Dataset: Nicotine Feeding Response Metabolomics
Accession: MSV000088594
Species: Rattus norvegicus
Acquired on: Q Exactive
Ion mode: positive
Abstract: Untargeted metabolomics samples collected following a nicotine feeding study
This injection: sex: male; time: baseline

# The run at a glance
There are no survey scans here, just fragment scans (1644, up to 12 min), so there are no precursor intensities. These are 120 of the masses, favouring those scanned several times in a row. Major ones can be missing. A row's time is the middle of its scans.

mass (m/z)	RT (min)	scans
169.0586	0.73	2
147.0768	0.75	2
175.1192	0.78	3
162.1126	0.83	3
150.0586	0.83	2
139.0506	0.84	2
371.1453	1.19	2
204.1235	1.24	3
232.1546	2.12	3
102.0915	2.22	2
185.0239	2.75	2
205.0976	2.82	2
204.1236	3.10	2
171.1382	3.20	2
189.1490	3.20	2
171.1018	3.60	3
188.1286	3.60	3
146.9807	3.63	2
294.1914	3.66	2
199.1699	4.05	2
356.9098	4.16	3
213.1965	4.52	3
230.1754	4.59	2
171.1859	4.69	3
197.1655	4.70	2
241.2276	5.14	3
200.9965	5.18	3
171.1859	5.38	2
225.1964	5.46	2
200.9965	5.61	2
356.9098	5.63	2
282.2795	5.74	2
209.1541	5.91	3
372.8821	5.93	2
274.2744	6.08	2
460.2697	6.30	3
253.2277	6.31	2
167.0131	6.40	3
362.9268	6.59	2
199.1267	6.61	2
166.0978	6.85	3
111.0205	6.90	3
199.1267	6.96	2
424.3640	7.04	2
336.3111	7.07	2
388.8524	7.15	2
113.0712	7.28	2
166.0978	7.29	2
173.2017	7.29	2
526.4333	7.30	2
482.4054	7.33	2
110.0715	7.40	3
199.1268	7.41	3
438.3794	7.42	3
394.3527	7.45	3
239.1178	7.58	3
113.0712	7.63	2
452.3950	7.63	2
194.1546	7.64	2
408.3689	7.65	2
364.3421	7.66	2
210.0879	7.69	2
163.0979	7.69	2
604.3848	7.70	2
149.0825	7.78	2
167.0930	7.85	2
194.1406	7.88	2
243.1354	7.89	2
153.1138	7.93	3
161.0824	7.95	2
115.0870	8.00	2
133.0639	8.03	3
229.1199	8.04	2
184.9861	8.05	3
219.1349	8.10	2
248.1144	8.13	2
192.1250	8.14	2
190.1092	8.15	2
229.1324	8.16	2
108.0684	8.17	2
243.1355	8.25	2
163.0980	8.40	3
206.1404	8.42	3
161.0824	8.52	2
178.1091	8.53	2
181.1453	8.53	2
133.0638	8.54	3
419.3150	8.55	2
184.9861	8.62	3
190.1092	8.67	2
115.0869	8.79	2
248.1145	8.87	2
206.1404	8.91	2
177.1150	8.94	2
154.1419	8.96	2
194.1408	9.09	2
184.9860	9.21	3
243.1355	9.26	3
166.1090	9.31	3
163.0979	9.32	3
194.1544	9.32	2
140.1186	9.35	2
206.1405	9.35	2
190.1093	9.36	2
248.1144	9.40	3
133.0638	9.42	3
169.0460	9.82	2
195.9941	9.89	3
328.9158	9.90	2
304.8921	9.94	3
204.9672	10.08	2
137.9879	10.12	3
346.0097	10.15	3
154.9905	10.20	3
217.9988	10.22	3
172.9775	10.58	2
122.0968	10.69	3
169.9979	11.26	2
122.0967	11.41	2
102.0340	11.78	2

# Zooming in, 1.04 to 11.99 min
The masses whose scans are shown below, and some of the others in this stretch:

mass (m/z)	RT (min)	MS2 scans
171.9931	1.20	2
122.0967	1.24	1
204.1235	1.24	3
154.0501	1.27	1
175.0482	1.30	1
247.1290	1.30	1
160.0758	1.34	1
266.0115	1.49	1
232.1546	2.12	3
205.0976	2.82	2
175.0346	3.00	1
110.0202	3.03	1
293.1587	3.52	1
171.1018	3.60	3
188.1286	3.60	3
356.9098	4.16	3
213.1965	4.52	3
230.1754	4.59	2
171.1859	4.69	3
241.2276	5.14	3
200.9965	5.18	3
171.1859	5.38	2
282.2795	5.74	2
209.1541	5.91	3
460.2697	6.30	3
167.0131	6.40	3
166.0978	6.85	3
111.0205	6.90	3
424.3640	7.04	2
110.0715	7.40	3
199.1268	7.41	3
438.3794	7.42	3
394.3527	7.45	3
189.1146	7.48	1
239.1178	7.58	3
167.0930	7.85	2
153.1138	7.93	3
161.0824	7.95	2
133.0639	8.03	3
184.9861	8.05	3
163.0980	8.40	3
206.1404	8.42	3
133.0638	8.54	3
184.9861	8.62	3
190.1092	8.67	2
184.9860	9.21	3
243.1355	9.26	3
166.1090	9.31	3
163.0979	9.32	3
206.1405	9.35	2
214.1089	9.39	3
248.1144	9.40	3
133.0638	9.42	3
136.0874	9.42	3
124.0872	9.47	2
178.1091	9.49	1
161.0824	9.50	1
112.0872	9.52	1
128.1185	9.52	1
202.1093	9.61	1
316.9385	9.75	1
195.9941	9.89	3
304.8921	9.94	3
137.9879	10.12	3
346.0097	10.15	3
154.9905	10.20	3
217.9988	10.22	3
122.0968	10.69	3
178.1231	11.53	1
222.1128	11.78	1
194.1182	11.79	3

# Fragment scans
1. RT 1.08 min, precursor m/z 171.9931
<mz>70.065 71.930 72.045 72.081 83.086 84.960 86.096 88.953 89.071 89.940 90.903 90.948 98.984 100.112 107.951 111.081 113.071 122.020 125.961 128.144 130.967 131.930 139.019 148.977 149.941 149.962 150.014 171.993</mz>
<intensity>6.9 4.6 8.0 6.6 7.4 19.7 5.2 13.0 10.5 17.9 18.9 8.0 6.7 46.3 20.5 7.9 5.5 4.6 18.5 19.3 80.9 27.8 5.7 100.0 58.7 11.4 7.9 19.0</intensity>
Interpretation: Likely inorganic or metal-containing ion. Confidence 0.80.

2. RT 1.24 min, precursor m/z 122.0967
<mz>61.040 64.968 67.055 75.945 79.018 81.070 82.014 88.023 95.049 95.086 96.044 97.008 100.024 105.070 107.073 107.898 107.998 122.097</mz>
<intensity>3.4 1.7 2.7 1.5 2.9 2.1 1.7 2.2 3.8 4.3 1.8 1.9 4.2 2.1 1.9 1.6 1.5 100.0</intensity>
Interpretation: Tentative composition C8H12N+. A better scan would help confirm this.

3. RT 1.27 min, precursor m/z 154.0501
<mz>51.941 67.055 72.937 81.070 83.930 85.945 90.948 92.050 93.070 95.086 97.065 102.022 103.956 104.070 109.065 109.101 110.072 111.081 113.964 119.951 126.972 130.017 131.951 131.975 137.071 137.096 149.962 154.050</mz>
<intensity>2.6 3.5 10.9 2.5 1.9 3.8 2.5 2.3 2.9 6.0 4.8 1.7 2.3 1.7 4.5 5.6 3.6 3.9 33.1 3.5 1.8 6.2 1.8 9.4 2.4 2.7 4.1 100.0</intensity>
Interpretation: Tentative composition C7H8NO3+. A better scan would help confirm this.

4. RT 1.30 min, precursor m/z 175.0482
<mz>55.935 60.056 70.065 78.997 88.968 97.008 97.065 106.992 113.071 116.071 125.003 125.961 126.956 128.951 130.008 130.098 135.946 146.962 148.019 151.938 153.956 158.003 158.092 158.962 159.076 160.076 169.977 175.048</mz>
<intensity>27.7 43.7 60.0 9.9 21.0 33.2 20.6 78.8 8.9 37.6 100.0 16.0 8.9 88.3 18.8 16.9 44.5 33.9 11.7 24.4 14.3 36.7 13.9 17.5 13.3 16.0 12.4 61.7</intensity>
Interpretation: Composition C7H8N2NaO2+; not identified further. Another ion of the same compound would help confirm this. Much of the strong signal is not assigned to this ion.

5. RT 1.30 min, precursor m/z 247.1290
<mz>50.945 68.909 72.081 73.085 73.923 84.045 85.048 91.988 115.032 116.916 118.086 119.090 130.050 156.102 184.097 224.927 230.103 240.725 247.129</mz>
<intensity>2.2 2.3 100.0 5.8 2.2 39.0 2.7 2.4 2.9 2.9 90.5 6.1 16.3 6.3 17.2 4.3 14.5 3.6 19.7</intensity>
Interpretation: Likely gamma-glutamylvaline, CC(C)C(NC(=O)CCC(N)C(=O)O)C(=O)O (C10H18N2O5, [M+H]+). Confidence 0.70. Class: Carboxylic acids and derivatives.
Possible structures for C10H18N2O5 [M+H]+ (probability): gamma-glutamylvaline, CC(C)C(NC(=O)CCC(N)C(=O)O)C(=O)O 70%; 2-amino-5-[[(1S)-1-carboxybutyl]amino]-5-oxopentanoic acid, CCCC(NC(=O)CCC(N)C(=O)O)C(=O)O 4%; not listed 26%
Peak formulas, by exact mass: 72.081 C4H10N+ valine immonium; 84.045 C4H6NO+; 118.086 C5H12NO2+ (*NC(C(=O)O)C(C)C); 130.050 C5H8NO3+ (*C(=O)CCC(N)C(=O)O); 156.102 C8H14NO2+ loss of C2H5NO3; 184.097 C9H14NO3+ loss of CH5NO2; 230.103 C10H16NO5+ loss of NH3; 247.129 C10H19N2O5+ (precursor)

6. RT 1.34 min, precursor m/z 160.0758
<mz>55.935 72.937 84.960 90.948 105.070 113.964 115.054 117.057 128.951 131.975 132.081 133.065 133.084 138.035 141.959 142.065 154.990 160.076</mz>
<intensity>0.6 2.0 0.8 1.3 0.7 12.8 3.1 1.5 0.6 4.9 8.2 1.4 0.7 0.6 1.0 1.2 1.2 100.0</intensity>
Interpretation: Composition C10H10NO+; not identified further.

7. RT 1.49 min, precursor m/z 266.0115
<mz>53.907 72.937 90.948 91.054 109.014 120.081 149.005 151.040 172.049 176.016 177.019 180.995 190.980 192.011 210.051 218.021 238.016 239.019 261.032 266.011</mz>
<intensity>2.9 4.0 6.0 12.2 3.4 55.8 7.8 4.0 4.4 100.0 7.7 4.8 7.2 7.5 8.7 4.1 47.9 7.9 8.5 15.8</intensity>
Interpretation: Neutral losses: CO to 238.016. Small ions: 91.054 C7H7+.

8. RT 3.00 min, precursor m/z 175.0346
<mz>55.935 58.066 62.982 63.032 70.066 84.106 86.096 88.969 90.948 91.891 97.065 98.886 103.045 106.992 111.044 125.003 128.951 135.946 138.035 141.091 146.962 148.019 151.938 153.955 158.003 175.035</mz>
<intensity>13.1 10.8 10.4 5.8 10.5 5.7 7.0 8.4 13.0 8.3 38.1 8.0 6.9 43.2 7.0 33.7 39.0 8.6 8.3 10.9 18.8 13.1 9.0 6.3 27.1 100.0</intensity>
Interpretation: Not annotated.

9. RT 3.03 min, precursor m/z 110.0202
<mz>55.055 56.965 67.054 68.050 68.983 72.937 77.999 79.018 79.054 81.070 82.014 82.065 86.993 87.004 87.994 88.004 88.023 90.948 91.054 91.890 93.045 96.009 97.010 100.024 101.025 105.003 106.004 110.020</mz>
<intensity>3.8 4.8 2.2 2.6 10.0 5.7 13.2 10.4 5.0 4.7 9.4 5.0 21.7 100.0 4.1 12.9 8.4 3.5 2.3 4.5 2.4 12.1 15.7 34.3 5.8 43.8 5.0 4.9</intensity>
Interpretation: Likely inorganic or metal-containing ion. Confidence 0.65.

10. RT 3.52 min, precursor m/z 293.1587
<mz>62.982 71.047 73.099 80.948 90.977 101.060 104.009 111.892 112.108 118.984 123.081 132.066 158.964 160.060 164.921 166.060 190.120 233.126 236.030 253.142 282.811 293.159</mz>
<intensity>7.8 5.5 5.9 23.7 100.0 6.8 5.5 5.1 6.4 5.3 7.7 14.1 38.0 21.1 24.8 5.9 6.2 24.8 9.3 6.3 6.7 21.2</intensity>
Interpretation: Small ions: 132.066 C5H10NO3+, 123.081 C8H11O+, 101.060 C5H9O2+.

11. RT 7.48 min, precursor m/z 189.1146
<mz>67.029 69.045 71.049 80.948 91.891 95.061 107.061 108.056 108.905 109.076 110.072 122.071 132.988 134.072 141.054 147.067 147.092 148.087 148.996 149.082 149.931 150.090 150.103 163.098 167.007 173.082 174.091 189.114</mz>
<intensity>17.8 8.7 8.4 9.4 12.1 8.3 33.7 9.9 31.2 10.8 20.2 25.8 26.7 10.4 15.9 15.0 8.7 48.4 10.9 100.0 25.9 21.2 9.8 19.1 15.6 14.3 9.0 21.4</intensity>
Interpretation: Formula candidates: C10H13N4+, score 0.18. Neutral losses: C3H6 to 147.067. Small ions: 173.082 C9H9N4+, 149.082 C7H9N4+, 147.092 C9H11N2+, 147.067 C7H7N4+, 122.071 C6H8N3+, 110.072 C5H8N3+, 109.076 C6H9N2+, 108.056 C5H6N3+, 107.061 C6H7N2+, 95.061 C5H7N2+, 69.045 C3H5N2+, 67.029 C3H3N2+. Commonly read as 110.072 (histidine immonium), though other structures fit.

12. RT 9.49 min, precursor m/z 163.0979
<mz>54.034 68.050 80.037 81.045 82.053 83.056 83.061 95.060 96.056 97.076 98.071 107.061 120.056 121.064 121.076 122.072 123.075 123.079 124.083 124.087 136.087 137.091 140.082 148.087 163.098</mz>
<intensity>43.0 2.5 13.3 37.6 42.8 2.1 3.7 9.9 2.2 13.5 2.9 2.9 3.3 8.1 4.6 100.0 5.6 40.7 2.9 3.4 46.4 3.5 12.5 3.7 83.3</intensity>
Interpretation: Composition C8H11N4+; not identified further. Confidence 1.00.
Peak formulas, by exact mass: 54.034 C3H4N+; 80.037 C4H4N2+•; 81.045 C4H5N2+ loss of C4H6N2; 95.060 C5H7N2+ loss of C3H4N2; 97.076 C5H9N2+ loss of C3H2N2; 121.076 C7H9N2+ loss of CH2N2; 122.072 C6H8N3+ loss of C2H3N; 123.079 C6H9N3+•; 136.087 C7H10N3+ loss of HCN; 163.098 C8H11N4+ (precursor)

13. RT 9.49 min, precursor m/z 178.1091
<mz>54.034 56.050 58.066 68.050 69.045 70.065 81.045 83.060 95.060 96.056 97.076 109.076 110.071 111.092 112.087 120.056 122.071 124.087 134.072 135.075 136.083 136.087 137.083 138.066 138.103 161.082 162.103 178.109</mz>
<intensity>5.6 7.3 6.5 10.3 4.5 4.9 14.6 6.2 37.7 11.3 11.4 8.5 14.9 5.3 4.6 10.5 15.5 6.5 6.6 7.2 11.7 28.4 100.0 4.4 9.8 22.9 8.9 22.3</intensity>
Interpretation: Composition C8H12N5+; not identified further. Confidence 1.00.
Peak formulas, by exact mass: 54.034 C3H4N+; 56.050 C3H6N+; 58.066 C3H8N+; 68.050 C4H6N+; 69.045 C3H5N2+; 70.065 C4H8N+; 81.045 C4H5N2+ loss of C4H7N3; 83.060 C4H7N2+ loss of C4H5N3; 95.060 C5H7N2+ loss of C3H5N3; 96.056 C4H6N3+ loss of C4H6N2; 97.076 C5H9N2+ loss of C3H3N3; 109.076 C6H9N2+ loss of C2H3N3; 110.071 C5H8N3+ loss of C3H4N2; 111.092 C6H11N2+ loss of C2HN3; 112.087 C5H10N3+ loss of C3H2N2; 120.056 C6H6N3+ loss of C2H6N2; 122.071 C6H8N3+ loss of C2H4N2; 124.087 C6H10N3+ loss of C2H2N2; 134.072 C7H8N3+ loss of CH4N2; 136.087 C7H10N3+ loss of CH2N2; 137.083 C6H9N4+ loss of C2H3N; 138.103 C7H12N3+ loss of CN2; 161.082 C8H9N4+ loss of NH3; 178.109 C8H12N5+ (precursor)

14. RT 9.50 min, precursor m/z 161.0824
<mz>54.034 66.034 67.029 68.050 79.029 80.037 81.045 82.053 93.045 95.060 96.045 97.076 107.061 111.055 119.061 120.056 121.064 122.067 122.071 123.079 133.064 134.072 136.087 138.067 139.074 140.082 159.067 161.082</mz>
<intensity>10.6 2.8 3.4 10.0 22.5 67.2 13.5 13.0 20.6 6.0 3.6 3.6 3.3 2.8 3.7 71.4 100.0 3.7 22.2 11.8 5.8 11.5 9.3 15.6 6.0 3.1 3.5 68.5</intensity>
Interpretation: Composition C8H9N4+; not identified further. Confidence 1.00.
Peak formulas, by exact mass: 54.034 C3H4N+; 68.050 C4H6N+ loss of C4H3N3; 79.029 C4H3N2+ loss of C4H6N2; 80.037 C4H4N2+•; 81.045 C4H5N2+ loss of C4H4N2; 93.045 C5H5N2+ loss of C3H4N2; 95.060 C5H7N2+ loss of C3H2N2; 120.056 C6H6N3+ loss of C2H3N; 121.064 C6H7N3+•; 122.071 C6H8N3+ loss of C2HN; 134.072 C7H8N3+ loss of HCN; 161.082 C8H9N4+ (precursor)

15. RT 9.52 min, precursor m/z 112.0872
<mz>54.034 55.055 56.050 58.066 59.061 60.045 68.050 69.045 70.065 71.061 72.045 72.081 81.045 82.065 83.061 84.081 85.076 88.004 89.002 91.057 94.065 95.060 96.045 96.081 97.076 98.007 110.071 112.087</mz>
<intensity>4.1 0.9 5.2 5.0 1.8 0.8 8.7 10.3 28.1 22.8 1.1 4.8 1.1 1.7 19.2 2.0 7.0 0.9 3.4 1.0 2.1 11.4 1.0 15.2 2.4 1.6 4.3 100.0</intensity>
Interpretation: Composition C5H10N3+; not identified further. Confidence 1.00.
Peak formulas, by exact mass: 54.034 C3H4N+ loss of C2H6N2; 56.050 C3H6N+ loss of C2H4N2; 58.066 C3H8N+ loss of C2H2N2; 59.061 C2H7N2+ loss of C3H3N; 68.050 C4H6N+ loss of CH4N2; 69.045 C3H5N2+ loss of C2H5N; 70.065 C4H8N+ loss of CH2N2; 71.061 C3H7N2+ loss of C2H3N; 72.081 C4H10N+ loss of CN2; 83.061 C4H7N2+ loss of CH3N; 85.076 C4H9N2+ loss of HCN; 95.060 C5H7N2+ loss of NH3; 112.087 C5H10N3+ (precursor)

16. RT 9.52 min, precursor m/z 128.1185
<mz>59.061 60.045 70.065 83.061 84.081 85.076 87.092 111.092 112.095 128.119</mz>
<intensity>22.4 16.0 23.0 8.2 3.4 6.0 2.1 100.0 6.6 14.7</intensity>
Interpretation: Composition C6H14N3+; not identified further. Confidence 1.00.
Possible structures for C6H13N3 [M+H]+ (probability): 2-(2-methyl-4,5-dihydroimidazol-1-yl)ethanamine, CC1=NCCN1CCN 10%; not listed 90%
Peak formulas, by exact mass: 59.061 C2H7N2+ loss of C4H7N; 70.065 C4H8N+ loss of C2H6N2; 83.061 C4H7N2+ loss of C2H7N; 85.076 C4H9N2+ loss of C2H5N; 111.092 C6H11N2+ loss of NH3; 128.119 C6H14N3+ (precursor)

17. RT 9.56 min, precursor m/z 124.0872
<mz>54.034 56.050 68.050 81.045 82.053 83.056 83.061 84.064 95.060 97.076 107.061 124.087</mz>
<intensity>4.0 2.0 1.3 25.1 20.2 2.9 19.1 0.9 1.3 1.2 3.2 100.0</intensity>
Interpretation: Composition C6H10N3+; not identified further. Confidence 1.00.
Peak formulas, by exact mass: 54.034 C3H4N+ loss of C3H6N2; 56.050 C3H6N+ loss of C3H4N2; 68.050 C4H6N+ loss of C2H4N2; 81.045 C4H5N2+ loss of C2H5N; 83.061 C4H7N2+ loss of C2H3N; 95.060 C5H7N2+ loss of CH3N; 97.076 C5H9N2+ loss of HCN; 107.061 C6H7N2+ loss of NH3; 124.087 C6H10N3+ (precursor)

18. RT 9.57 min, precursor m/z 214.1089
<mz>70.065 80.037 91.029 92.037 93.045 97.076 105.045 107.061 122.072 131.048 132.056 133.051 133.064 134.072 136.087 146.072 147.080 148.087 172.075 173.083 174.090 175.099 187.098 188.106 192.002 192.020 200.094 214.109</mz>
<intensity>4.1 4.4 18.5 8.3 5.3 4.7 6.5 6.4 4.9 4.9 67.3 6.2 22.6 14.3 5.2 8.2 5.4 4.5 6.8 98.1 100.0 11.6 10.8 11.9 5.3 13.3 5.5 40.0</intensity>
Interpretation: Composition C11H12N5+; not identified further. Confidence 0.96.
Peak formulas, by exact mass: 70.065 C4H8N+; 91.029 C5H3N2+; 93.045 C5H5N2+; 97.076 C5H9N2+; 105.045 C6H5N2+; 107.061 C6H7N2+; 122.072 C6H8N3+ loss of C5H4N2; 132.056 C7H6N3+ loss of C4H6N2; 133.051 C6H5N4+ loss of C5H7N; 133.064 C7H7N3+•; 134.072 C7H8N3+ loss of C4H4N2; 136.087 C7H10N3+ loss of C4H2N2; 146.072 C8H8N3+ loss of C3H4N2; 148.087 C8H10N3+ loss of C3H2N2; 173.083 C9H9N4+ loss of C2H3N; 174.090 C9H10N4+•; 175.099 C9H11N4+ loss of C2HN; 187.098 C10H11N4+ loss of HCN; 188.106 C10H12N4+•; 200.094 C10H10N5+ loss of CH2; 214.109 C11H12N5+ (precursor)

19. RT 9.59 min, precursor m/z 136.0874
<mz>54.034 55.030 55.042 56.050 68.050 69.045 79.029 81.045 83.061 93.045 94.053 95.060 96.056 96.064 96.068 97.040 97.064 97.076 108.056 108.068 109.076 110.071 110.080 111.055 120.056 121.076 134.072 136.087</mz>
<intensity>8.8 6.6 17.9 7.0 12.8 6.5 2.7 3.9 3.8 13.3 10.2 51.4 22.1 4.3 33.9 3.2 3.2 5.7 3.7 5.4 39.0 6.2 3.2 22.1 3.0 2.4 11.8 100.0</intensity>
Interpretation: Composition C7H10N3+; not identified further. Confidence 0.94.
Peak formulas, by exact mass: 54.034 C3H4N+ loss of C4H6N2; 55.030 C2H3N2+ loss of C5H7N; 56.050 C3H6N+ loss of C4H4N2; 68.050 C4H6N+ loss of C3H4N2; 69.045 C3H5N2+ loss of C4H5N; 79.029 C4H3N2+ loss of C3H7N; 81.045 C4H5N2+ loss of C3H5N; 83.061 C4H7N2+ loss of C3H3N; 93.045 C5H5N2+ loss of C2H5N; 94.053 C5H6N2+•; 95.060 C5H7N2+ loss of C2H3N; 96.056 C4H6N3+ loss of C3H4; 97.076 C5H9N2+ loss of C2HN; 108.056 C5H6N3+ loss of C2H4; 108.068 C6H8N2+•; 109.076 C6H9N2+ loss of HCN; 110.071 C5H8N3+ loss of C2H2; 120.056 C6H6N3+ loss of CH4; 136.087 C7H10N3+ (precursor)

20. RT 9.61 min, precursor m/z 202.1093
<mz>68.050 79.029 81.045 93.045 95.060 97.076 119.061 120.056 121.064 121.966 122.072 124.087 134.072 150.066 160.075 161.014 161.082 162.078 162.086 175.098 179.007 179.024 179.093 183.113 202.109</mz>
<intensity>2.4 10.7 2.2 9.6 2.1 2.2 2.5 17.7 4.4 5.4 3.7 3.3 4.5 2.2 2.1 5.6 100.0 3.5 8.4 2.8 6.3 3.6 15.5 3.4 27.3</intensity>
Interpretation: Composition C10H12N5+; not identified further. Confidence 0.99.
Peak formulas, by exact mass: 79.029 C4H3N2+; 93.045 C5H5N2+; 120.056 C6H6N3+ loss of C4H6N2; 134.072 C7H8N3+ loss of C3H4N2; 161.082 C8H9N4+ loss of C2H3N; 202.109 C10H12N5+ (precursor)

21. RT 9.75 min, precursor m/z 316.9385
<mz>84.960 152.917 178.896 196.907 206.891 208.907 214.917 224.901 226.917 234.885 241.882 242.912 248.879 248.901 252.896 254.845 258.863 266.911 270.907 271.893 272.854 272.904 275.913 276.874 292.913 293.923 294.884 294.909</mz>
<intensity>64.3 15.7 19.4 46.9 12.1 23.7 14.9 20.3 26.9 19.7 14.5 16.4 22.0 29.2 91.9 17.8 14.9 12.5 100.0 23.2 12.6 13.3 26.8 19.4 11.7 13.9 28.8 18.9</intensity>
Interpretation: Likely inorganic or metal-containing ion. Confidence 0.80.

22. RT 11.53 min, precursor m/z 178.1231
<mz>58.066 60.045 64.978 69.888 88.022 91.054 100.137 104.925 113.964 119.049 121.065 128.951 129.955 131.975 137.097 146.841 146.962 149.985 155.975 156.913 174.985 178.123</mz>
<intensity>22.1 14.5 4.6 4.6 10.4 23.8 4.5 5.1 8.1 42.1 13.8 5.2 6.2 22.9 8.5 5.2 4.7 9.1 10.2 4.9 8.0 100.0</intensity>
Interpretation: Composition C11H16NO+; not identified further. Confidence 0.99.
Peak formulas, by exact mass: 58.066 C3H8N+; 60.045 C2H6NO+; 91.054 C7H7+ loss of C4H9NO; 119.049 C8H7O+ loss of C3H9N; 121.065 C8H9O+ loss of C3H7N; 137.097 C9H13O+ loss of C2H3N; 178.123 C11H16NO+ (precursor)

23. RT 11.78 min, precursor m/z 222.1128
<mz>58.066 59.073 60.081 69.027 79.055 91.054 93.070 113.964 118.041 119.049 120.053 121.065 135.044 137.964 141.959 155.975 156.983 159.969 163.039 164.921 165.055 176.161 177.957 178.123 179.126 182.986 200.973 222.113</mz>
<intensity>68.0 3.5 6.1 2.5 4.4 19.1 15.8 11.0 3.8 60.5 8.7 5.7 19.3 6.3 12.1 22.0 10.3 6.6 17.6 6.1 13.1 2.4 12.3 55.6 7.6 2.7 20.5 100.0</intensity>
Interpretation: Composition C12H16NO3+; not identified further. Confidence 1.00.
Peak formulas, by exact mass: 58.066 C3H8N+; 60.081 C3H10N+; 79.055 C6H7+; 91.054 C7H7+; 93.070 C7H9+; 119.049 C8H7O+; 121.065 C8H9O+; 135.044 C8H7O2+ loss of C4H9NO; 163.039 C9H7O3+ loss of C3H9N; 165.055 C9H9O3+ loss of C3H7N; 178.123 C11H16NO+ loss of CO2; 222.113 C12H16NO3+ (precursor)

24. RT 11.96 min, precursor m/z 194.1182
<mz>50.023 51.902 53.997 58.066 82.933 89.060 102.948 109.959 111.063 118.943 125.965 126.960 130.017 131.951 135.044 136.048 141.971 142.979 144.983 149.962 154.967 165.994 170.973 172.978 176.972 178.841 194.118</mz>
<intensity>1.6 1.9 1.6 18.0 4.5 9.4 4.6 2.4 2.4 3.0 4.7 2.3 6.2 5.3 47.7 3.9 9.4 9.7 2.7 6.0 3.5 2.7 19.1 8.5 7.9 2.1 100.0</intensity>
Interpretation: Composition C11H16NO2+; not identified further. Confidence 0.99.
Possible structures (probability): 4-[2-(methylamino)propyl]benzoic acid, CNC(C)Cc1ccc(C(=O)O)cc1 as [M+H]+ 6%; 3,4-Methylenedioxy-N-methylamphetamine (MDMA), CNC(C)Cc1ccc2c(c1)OCO2 as [M+H]+ 6%; (4-carboxyphenyl)methyl-trimethylazanium, C[N+](C)(C)Cc1ccc(C(=O)O)cc1 as [M]+ 5%; not listed 83%
Peak formulas, by exact mass: 58.066 C3H8N+; 135.044 C8H7O2+ loss of C3H9N; 194.118 C11H16NO2+ (precursor)

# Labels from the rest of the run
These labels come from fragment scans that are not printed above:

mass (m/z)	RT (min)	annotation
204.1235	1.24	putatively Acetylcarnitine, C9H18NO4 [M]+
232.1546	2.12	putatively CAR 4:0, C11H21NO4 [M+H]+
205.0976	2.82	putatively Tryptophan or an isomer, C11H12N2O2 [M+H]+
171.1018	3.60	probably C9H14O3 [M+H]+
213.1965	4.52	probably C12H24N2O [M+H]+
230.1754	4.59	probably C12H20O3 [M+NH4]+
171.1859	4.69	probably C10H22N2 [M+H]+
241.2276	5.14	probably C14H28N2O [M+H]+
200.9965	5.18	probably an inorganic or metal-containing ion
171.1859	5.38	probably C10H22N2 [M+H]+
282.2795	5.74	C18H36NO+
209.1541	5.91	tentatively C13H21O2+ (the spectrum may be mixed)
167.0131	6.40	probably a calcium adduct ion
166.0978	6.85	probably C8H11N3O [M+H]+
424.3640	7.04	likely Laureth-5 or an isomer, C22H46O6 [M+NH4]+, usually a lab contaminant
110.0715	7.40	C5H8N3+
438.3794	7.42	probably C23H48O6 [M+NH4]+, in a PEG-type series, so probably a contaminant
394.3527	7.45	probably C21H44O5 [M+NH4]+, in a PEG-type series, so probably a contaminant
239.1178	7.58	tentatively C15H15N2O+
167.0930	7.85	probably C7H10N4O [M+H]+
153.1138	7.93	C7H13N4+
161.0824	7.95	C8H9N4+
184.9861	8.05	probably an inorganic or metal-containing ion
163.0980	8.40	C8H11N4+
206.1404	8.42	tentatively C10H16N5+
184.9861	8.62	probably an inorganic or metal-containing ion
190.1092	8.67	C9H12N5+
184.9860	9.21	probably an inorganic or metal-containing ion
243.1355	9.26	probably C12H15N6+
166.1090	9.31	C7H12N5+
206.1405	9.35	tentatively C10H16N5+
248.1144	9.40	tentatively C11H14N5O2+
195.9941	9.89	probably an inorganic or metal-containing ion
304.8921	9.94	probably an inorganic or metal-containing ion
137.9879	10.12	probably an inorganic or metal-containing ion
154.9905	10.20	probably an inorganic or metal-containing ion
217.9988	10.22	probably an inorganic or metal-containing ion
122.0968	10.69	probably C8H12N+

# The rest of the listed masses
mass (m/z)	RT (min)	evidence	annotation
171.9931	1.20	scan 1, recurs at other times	probably an inorganic or metal-containing ion (perhaps background, or a peak's tail)
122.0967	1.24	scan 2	tentatively C8H12N+
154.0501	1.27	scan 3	tentatively C7H8NO3+
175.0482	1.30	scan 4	probably C7H8N2NaO2+ (the spectrum may be mixed)
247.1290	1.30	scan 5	likely gamma-glutamylvaline, C10H18N2O5 [M+H]+
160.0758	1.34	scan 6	probably C10H10NO+
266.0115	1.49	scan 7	unassigned
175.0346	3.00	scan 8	unassigned
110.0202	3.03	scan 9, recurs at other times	probably an inorganic or metal-containing ion (perhaps background, or a peak's tail)
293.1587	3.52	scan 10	unassigned
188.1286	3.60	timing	probably [M+NH4]+ of the molecule that gives 171.1018 (C9H14O3)
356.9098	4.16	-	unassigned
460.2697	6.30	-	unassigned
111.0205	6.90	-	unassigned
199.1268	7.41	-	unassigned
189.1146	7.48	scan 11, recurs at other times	unassigned (perhaps background, or a peak's tail)
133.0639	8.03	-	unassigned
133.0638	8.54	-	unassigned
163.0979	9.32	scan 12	C8H11N4+
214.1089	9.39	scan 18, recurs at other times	C11H12N5+ (perhaps background, or a peak's tail)
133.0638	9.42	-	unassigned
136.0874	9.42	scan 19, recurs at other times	C7H10N3+ (perhaps background, or a peak's tail)
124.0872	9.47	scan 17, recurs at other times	C6H10N3+ (perhaps background, or a peak's tail)
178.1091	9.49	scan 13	C8H12N5+
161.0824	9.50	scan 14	C8H9N4+
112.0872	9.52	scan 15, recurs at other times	C5H10N3+ (perhaps background, or a peak's tail)
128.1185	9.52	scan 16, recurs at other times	C6H14N3+ (perhaps background, or a peak's tail)
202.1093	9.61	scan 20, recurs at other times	C10H12N5+ (perhaps background, or a peak's tail)
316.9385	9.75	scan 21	probably an inorganic or metal-containing ion
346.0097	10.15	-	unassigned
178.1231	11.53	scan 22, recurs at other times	C11H16NO+ (perhaps background, or a peak's tail)
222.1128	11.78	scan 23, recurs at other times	C12H16NO3+ (perhaps background, or a peak's tail)
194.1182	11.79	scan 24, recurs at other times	C11H16NO2+ (perhaps background, or a peak's tail)

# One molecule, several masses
- At 3.60 min, 2 masses probably come from one molecule, C9H14O3: 171.1018 [M+H]+ and 188.1286 [M+NH4]+.